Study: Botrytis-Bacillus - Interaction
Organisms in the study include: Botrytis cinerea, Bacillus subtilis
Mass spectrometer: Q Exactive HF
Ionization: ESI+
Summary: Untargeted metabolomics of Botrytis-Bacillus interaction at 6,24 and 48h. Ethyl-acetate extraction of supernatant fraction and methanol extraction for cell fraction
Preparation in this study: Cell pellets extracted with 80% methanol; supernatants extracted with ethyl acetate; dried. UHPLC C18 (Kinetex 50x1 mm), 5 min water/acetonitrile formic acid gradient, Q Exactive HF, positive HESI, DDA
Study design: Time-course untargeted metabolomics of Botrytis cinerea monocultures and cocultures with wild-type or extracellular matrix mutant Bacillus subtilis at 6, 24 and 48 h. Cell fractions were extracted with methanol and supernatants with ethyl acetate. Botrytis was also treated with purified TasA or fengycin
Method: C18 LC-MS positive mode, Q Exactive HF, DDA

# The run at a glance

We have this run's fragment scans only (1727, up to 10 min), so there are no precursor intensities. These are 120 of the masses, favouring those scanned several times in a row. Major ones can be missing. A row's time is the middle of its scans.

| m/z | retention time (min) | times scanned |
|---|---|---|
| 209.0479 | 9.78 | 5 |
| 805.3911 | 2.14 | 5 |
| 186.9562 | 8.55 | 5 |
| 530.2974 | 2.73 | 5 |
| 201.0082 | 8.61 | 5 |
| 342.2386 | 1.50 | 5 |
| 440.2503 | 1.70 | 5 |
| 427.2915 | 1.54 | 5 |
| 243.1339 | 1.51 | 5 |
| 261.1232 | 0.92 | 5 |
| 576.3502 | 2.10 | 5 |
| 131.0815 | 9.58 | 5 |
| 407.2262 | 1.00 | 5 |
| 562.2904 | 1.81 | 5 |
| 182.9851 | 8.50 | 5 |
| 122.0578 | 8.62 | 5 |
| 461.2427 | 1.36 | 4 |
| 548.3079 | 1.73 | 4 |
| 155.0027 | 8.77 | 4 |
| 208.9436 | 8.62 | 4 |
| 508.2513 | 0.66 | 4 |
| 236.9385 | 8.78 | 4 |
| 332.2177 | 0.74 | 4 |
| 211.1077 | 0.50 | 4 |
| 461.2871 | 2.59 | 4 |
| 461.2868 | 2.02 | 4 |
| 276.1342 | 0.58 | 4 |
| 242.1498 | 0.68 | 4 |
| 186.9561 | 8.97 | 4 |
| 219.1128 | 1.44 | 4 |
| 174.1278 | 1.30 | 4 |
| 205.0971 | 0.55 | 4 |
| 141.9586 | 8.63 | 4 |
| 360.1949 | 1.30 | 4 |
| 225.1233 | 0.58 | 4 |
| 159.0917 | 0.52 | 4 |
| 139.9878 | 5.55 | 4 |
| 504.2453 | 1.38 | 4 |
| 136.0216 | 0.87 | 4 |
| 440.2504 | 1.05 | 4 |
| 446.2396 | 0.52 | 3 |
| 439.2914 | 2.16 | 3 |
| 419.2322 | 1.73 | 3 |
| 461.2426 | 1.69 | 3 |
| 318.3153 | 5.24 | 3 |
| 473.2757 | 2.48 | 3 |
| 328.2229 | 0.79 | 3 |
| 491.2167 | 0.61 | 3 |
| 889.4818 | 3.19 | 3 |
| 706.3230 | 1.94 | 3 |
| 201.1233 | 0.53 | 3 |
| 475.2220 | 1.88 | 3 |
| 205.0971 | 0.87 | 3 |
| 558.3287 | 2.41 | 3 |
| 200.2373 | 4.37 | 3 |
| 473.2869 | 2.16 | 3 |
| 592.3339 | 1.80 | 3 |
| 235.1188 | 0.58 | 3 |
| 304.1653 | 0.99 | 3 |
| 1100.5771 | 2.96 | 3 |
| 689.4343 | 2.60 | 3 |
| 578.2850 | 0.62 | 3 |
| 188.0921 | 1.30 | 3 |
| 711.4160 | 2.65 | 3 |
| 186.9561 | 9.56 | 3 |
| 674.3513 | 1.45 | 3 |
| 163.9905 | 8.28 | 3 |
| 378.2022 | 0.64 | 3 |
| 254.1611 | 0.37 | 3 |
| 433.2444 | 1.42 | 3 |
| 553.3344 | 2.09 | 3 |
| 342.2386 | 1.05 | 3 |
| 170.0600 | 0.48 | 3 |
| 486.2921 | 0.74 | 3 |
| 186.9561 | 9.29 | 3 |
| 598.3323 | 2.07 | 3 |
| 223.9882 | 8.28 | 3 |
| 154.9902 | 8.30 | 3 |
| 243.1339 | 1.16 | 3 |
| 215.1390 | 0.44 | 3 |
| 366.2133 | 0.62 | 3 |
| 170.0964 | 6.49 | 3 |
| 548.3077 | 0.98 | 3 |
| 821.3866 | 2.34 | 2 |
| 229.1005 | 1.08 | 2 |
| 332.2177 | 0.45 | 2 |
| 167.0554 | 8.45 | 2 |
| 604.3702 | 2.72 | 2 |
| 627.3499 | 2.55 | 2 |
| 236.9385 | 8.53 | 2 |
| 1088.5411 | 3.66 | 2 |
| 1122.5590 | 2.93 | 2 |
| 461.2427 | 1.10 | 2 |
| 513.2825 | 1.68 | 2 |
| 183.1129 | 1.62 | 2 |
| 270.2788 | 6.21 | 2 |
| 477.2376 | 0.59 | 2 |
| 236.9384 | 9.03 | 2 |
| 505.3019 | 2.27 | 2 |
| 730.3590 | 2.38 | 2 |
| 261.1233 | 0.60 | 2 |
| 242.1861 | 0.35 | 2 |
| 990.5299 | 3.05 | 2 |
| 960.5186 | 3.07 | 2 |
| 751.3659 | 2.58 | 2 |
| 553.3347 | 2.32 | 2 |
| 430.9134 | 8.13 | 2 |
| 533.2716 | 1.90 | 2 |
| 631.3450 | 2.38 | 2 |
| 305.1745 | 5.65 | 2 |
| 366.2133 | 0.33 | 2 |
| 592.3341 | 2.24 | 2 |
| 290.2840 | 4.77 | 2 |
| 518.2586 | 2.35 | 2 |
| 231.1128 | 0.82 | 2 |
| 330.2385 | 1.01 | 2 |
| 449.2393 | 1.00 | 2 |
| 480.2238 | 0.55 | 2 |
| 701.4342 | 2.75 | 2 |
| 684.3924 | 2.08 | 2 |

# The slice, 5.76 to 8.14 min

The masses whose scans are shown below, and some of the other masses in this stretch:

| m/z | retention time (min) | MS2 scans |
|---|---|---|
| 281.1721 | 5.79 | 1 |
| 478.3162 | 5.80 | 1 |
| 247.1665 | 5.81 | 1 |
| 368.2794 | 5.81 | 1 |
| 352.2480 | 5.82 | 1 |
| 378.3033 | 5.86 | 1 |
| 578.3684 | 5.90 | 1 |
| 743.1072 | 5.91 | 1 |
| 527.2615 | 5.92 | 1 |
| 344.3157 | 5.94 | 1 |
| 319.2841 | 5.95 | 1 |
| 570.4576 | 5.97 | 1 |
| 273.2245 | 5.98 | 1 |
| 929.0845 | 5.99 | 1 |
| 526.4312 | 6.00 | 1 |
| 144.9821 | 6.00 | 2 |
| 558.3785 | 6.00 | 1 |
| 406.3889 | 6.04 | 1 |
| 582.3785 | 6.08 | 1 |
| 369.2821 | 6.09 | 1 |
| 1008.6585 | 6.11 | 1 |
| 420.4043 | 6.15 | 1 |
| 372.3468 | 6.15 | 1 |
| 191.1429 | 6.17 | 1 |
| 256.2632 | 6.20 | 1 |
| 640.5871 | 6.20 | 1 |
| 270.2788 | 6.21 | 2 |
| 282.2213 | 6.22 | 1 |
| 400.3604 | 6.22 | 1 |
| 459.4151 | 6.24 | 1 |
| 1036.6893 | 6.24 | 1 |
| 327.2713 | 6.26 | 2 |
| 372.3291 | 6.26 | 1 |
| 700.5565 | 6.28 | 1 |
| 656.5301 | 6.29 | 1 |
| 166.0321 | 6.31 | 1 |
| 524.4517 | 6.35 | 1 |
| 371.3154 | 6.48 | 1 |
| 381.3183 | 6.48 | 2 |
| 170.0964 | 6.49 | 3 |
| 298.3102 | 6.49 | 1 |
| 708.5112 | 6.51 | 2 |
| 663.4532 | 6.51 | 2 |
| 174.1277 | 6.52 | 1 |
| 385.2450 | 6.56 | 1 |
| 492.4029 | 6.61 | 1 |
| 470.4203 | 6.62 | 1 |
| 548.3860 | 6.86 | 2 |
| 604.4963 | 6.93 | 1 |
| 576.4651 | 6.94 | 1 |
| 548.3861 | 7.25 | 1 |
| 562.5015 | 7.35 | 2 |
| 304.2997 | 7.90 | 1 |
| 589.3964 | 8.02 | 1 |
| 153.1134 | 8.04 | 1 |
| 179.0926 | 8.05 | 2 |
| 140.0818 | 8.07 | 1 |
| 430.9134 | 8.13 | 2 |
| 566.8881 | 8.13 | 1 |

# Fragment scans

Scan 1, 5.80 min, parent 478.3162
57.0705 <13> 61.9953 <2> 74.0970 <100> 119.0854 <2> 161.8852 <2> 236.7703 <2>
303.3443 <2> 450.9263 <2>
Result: Ranked ion formulas (unconfirmed): C27H44NO6+ 0.48. Small ions: 74.0970 C4H12N+.

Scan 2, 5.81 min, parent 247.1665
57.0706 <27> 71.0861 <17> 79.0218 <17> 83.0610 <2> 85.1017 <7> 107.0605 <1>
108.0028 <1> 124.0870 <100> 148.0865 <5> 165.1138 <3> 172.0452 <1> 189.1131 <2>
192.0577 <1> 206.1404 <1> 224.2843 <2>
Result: The ion is C12H19N6+. A better scan would help confirm this.
Assigned peaks: 57.0706 C4H9+; 71.0861 C5H11+; 85.1017 C6H13+; 124.0870 C6H10N3+; 148.0865 C8H10N3+ loss of C4H9N3

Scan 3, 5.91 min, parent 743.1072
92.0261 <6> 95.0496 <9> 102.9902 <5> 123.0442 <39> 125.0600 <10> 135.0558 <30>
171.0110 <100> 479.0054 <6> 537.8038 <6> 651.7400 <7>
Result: Small ions: 125.0600 C7H9O2+, 123.0442 C7H7O2+, 95.0496 C6H7O+.

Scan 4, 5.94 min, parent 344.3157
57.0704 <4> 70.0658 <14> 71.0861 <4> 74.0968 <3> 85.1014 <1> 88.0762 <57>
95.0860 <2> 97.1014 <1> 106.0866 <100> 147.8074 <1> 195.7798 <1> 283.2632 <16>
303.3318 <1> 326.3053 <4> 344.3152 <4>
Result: Likely N,N-bis(2-hydroxyethyl)hexadecanamide, CCCCCCCCCCCCCCCC(=O)N(CCO)CCO or a close isomer (C20H41NO3, [M+H]+).
Assigned peaks: 70.0658 C4H8N+; 71.0861 C5H11+; 88.0762 C4H10NO+; 106.0866 C4H12NO2+; 283.2632 C18H35O2+ loss of C2H7NO; 344.3152 C20H42NO3+ (precursor)

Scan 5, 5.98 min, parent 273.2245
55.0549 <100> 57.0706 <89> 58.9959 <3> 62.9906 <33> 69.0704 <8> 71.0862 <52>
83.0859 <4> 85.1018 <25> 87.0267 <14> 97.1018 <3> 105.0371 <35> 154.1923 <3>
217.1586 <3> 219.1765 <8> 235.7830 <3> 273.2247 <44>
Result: Likely formula C16H32OS ([M+H]+, ion C16H33OS+).
Assigned peaks: 55.0549 C4H7+; 57.0706 C4H9+; 62.9906 CH3OS+; 69.0704 C5H9+; 71.0862 C5H11+; 85.1018 C6H13+; 87.0267 C4H7S+; 105.0371 C4H9OS+; 273.2247 C16H33OS+ (precursor)

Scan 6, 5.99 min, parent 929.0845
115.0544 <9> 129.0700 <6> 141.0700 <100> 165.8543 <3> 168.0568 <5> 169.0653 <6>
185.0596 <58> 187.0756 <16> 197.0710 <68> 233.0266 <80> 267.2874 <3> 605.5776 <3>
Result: Small ions: 141.0700 C11H9+, 129.0700 C10H9+, 115.0544 C9H7+.

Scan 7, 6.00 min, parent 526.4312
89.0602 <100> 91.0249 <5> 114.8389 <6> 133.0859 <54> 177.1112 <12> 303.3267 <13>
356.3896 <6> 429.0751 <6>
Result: Likely formula C27H56O8 ([M+NH4]+, ion C27H60NO8+). Class: Organooxygen compounds.
Possible structures for C27H56O8 [M+NH4]+ (probability): CCCCCCCCCCCCCOCCOCCOCCOCCOCCOCCOCCO: 0.19; CCCCCCCCCCCC(C)OCCOCCOCCOCCOCCOCCOCCO (in silico): 0.10; other: 0.71
Assigned peaks: 356.3896 C23H50NO+

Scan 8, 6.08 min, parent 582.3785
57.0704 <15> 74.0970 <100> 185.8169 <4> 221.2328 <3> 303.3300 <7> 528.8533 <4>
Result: Ranked ion formulas (unconfirmed): C35H52NO6+ 0.54. Assuming C35H52NO6+: fragment formulas: 74.0970 C4H12N+, 57.0704 C4H9+.

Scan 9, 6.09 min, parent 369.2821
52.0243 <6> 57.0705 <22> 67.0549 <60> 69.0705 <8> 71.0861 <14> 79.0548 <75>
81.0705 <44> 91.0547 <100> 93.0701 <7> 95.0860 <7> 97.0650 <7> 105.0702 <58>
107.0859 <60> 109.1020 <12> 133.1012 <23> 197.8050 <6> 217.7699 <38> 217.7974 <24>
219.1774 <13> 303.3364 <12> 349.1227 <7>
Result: Ranked ion formulas (unconfirmed): C22H41O2S+ 0.36. Small ions: 133.1012 C10H13+, 107.0859 C8H11+, 105.0702 C8H9+, 97.0650 C6H9O+, 95.0860 C7H11+, 93.0701 C7H9+, 91.0547 C7H7+, 81.0705 C6H9+, 79.0548 C6H7+, 71.0861 C5H11+. Possible markers: 91.0547 (benzyl or tropylium).

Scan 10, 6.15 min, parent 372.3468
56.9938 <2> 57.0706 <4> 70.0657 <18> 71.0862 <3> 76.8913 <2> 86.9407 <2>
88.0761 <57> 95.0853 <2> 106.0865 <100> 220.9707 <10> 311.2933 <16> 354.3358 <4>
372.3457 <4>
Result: Likely N,N-bis(2-hydroxyethyl)octadecanamide, CCCCCCCCCCCCCCCCCC(=O)N(CCO)CCO or a close isomer (C22H45NO3, [M+H]+). Class: Fatty Acyls.
Assigned peaks: 70.0657 C4H8N+; 88.0761 C4H10NO+; 106.0865 C4H12NO2+; 372.3457 C22H46NO3+ (precursor)

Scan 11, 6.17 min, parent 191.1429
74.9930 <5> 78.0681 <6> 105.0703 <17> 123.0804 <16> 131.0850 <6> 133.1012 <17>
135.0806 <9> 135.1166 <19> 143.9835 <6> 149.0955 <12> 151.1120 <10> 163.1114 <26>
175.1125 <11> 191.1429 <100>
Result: The ion is C13H19O+.
Assigned peaks: 105.0703 C8H9+ loss of C5H10O; 123.0804 C8H11O+ loss of C5H8; 131.0850 C10H11+ loss of C3H8O; 133.1012 C10H13+ loss of C3H6O; 135.0806 C9H11O+ loss of C4H8; 135.1166 C10H15+ loss of C3H4O; 149.0955 C10H13O+ loss of C3H6; 151.1120 C10H15O+ loss of C3H4; 163.1114 C11H15O+ loss of C2H4; 175.1125 C12H15O+ loss of CH4; 191.1429 C13H19O+ (precursor)

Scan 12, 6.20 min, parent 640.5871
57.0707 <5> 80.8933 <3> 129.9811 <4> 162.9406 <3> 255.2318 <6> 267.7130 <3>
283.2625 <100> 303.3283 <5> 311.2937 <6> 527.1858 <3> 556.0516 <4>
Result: The ion is C39H78NO5+.

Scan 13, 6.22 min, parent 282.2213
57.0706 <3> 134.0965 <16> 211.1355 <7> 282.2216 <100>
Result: Likely formula C20H27N ([M+H]+, ion C20H28N+). Class: Benzene and substituted derivatives.
Possible structures for C20H27N [M+H]+ (probability): DBDPA, CC(C)(C)c1ccc(Nc2ccc(C(C)(C)C)cc2)cc1: 0.23; other: 0.77
Assigned peaks: 57.0706 C4H9+; 134.0965 C9H12N+; 211.1355 C15H17N+•; 282.2216 C20H28N+ (precursor)

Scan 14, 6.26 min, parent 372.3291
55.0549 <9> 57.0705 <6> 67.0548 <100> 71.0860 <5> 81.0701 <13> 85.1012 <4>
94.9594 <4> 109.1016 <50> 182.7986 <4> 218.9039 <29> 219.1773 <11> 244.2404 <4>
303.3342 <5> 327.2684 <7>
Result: Ranked ion formulas (unconfirmed): C22H46NOS+ 0.15. Small ions: 109.1016 C8H13+, 81.0701 C6H9+, 67.0548 C5H7+.

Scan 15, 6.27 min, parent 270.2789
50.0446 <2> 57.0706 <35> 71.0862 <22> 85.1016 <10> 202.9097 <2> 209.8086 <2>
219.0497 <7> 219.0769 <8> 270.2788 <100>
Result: The ion is C17H36NO+.
Assigned peaks: 57.0706 C4H9+; 71.0862 C5H11+; 85.1016 C6H13+; 270.2788 C17H36NO+ (precursor)

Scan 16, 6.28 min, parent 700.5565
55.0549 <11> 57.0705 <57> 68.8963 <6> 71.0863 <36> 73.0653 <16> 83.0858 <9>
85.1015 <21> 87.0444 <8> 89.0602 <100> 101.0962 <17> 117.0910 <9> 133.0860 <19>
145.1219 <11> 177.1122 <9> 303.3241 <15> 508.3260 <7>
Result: Likely formula C36H74O11 ([M+NH4]+, ion C36H78NO11+). Class: Organooxygen compounds.
Possible structures for C36H74O11 [M+NH4]+ (probability): CCCCCCCCCCCCCCCCOCCOCCOCCOCCOCCOCCOCCOCCOCCOCCO: 0.51; other: 0.49
Assigned peaks: 55.0549 C4H7+; 57.0705 C4H9+; 71.0863 C5H11+; 73.0653 C4H9O+; 83.0858 C6H11+; 85.1015 C6H13+; 87.0444 C4H7O2+; 89.0602 C4H9O2+; 101.0962 C6H13O+; 117.0910 C6H13O2+; 133.0860 C6H13O3+; 145.1219 C8H17O2+; 177.1122 C8H17O4+

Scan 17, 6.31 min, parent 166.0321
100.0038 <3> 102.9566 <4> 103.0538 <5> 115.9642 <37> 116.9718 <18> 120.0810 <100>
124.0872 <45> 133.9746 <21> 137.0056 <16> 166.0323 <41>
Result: Unassigned.

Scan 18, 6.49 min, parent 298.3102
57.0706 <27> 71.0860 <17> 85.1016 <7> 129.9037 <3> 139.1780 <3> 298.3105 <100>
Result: The ion is C19H40NO+.
Assigned peaks: 57.0706 C4H9+; 71.0860 C5H11+; 85.1016 C6H13+; 298.3105 C19H40NO+ (precursor)

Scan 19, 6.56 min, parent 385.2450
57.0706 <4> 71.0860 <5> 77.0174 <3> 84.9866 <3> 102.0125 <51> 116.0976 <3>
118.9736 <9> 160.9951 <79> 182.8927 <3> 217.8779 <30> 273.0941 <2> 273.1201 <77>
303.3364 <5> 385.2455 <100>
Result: Likely formula C19H36N4S2 ([M+H]+, ion C19H37N4S2+).
Possible structures for C19H36N4S2 [M+H]+ (probability): 4,6-bis(octylsulfanyl)-1,3,5-triazin-2-amine, CCCCCCCCSc1nc(N)nc(SCCCCCCCC)n1: 0.23; 6-(dioctylamino)-1H-1,3,5-triazine-2,4-dithione, CCCCCCCCN(CCCCCCCC)c1nc(=S)[nH]c(=S)[nH]1: 0.09; CCCCC(CC)CSc1nc(N)nc(SCC(CC)CCCC)n1 (in silico): 0.07; 6-[bis(2-ethylhexyl)amino]-1H-1,3,5-triazine-2,4-dithione, CCCCC(CC)CN(CC(CC)CCCC)c1nc(=S)[nH]c(=S)[nH]1: 0.03; other: 0.58
Assigned peaks: 57.0706 C4H9+; 71.0860 C5H11+; 118.9736 C2H3N2S2+; 273.1201 C11H21N4S2+; 385.2455 C19H37N4S2+ (precursor)

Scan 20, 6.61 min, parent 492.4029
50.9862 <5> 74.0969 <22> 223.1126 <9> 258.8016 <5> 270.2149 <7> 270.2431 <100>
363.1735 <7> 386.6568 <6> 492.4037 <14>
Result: The ion is C28H55NNaO4+. This ion alone may not settle the call.
Assigned peaks: 74.0969 C4H12N+; 270.2431 C16H32NO2+; 492.4037 C28H55NNaO4+ (precursor)

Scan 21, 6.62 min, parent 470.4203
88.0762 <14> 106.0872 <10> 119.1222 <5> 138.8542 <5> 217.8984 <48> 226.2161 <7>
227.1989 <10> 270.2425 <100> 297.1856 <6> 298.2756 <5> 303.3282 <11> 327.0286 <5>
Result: The ion is C28H56NO4+.
Possible structures for C28H55NO4 [M+H]+ (probability): 2-[dodecanoyl(2-hydroxyethyl)amino]ethyl dodecanoate, CCCCCCCCCCCC(=O)OCCN(CCO)C(=O)CCCCCCCCCCC: 0.10; other: 0.90
Assigned peaks: 88.0762 C4H10NO+; 106.0872 C4H12NO2+; 226.2161 C14H28NO+; 270.2425 C16H32NO2+; 298.2756 C18H36NO2+

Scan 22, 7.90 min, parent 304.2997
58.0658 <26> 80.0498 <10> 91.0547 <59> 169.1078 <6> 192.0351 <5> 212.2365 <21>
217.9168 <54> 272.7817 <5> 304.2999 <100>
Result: The ion is C21H38N+. A better scan would help confirm this.
Assigned peaks: 58.0658 C3H8N+; 80.0498 C5H6N+; 91.0547 C7H7+; 304.2999 C21H38N+ (precursor)

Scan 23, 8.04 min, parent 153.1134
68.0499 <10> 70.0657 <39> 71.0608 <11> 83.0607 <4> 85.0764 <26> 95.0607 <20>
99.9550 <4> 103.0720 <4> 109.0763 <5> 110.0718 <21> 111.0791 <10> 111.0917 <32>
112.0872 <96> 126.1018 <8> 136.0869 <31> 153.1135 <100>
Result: The ion is C7H13N4+.
Assigned peaks: 68.0499 C4H6N+ loss of C3H7N3; 70.0657 C4H8N+ loss of C3H5N3; 71.0608 C3H7N2+ loss of C4H6N2; 85.0764 C4H9N2+ loss of C3H4N2; 95.0607 C5H7N2+ loss of C2H6N2; 109.0763 C6H9N2+ loss of CH4N2; 110.0718 C5H8N3+ loss of C2H5N; 111.0917 C6H11N2+ loss of CH2N2; 112.0872 C5H10N3+ loss of C2H3N; 126.1018 C6H12N3+ loss of HCN; 136.0869 C7H10N3+ loss of NH3; 153.1135 C7H13N4+ (precursor)

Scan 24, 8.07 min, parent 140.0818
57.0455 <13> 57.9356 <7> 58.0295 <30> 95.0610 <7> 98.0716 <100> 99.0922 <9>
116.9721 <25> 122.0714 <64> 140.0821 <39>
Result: Likely formula C6H9N3O ([M+H]+, ion C6H10N3O+). Class: Organonitrogen compounds.
Possible structures for C6H9N3O [M+H]+ (probability): N-(1-methylpyrazol-4-yl)acetamide, CC(=O)Nc1cnn(C)c1: 0.07; N-(2-methyl-1H-imidazol-5-yl)acetamide, CC(=O)Nc1cnc(C)[nH]1: 0.06; other: 0.87
Assigned peaks: 57.0455 C2H5N2+ loss of C4H5NO; 58.0295 C2H4NO+ loss of C4H6N2; 95.0610 C5H7N2+ loss of CH3NO; 98.0716 C4H8N3+ loss of C2H2O; 122.0714 C6H8N3+ loss of H2O; 140.0821 C6H10N3O+ (precursor)

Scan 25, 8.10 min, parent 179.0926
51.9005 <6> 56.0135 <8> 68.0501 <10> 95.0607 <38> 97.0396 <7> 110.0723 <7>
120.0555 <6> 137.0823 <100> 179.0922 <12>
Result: Likely formula C8H10N4O ([M+H]+, ion C8H11N4O+).
Assigned peaks: 56.0135 C2H2NO+; 68.0501 C4H6N+; 95.0607 C5H7N2+ loss of C3H4N2O; 97.0396 C4H5N2O+ loss of C4H6N2; 110.0723 C5H8N3+ loss of C3H3NO; 120.0555 C6H6N3+ loss of C2H5NO; 137.0823 C6H9N4+ loss of C2H2O; 179.0922 C8H11N4O+ (precursor)

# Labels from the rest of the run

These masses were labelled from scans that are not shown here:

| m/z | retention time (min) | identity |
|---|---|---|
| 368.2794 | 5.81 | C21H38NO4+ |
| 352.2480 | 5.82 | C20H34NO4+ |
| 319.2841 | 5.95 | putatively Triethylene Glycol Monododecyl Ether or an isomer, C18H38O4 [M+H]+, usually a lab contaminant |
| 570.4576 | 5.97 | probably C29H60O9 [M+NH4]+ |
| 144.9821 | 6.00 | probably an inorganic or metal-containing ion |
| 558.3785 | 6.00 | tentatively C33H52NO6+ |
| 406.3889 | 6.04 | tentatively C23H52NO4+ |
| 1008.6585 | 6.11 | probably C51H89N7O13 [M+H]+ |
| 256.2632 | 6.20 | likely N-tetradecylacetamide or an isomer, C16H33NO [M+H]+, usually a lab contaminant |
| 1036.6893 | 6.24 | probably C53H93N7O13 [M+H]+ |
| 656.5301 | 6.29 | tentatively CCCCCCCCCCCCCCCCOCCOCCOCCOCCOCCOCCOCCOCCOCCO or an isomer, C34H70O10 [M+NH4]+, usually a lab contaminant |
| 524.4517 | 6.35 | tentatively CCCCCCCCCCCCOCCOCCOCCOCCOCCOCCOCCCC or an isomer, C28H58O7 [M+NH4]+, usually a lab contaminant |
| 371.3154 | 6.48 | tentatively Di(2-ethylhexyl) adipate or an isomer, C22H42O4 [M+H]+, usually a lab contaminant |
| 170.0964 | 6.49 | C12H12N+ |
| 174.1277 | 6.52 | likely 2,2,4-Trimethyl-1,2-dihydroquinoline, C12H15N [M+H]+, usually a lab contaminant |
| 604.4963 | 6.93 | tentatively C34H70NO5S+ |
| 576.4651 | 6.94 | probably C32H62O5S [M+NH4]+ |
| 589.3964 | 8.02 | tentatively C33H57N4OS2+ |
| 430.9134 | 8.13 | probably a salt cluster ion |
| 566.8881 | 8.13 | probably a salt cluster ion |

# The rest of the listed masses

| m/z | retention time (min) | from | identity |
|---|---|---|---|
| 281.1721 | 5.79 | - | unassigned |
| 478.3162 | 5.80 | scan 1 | unassigned |
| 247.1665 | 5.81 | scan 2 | probably C12H19N6+ |
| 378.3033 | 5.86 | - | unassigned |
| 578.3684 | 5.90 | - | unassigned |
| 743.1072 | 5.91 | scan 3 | unassigned |
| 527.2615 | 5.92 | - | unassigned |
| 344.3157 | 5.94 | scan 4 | likely N,N-bis(2-hydroxyethyl)hexadecanamide or an isomer, C20H41NO3 [M+H]+, usually a lab contaminant |
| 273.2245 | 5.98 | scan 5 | probably C16H32OS [M+H]+ |
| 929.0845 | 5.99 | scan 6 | unassigned |
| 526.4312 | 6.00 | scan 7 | probably C27H56O8 [M+NH4]+ |
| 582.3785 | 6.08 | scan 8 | unassigned |
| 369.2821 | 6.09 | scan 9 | unassigned |
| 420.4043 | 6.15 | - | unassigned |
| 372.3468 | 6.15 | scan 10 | likely N,N-bis(2-hydroxyethyl)octadecanamide or an isomer, C22H45NO3 [M+H]+, usually a lab contaminant |
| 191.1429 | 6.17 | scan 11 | C13H19O+ |
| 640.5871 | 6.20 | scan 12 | probably C39H78NO5+ |
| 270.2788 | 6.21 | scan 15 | C17H36NO+ |
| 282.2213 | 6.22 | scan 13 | probably C20H27N [M+H]+ |
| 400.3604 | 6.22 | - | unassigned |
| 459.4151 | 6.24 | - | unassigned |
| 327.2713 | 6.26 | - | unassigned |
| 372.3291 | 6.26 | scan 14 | unassigned |
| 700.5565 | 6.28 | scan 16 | probably C36H74O11 [M+NH4]+, in a PEG-type series, so probably a contaminant |
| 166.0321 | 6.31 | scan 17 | unassigned |
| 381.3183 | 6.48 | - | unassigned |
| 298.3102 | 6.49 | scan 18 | C19H40NO+ |
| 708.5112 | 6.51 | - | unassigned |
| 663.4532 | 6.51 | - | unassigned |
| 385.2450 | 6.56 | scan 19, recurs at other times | probably C19H36N4S2 [M+H]+ (perhaps background, or a peak's tail) |
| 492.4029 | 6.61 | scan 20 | probably C28H55NNaO4+ |
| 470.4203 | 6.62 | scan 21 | C28H56NO4+ |
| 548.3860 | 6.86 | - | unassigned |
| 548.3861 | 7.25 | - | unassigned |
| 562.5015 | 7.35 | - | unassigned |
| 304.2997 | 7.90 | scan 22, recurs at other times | probably C21H38N+ (perhaps background, or a peak's tail) |
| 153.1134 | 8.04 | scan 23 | C7H13N4+ |
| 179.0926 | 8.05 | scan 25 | probably C8H10N4O [M+H]+ |
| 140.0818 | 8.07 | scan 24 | probably C6H9N3O [M+H]+ |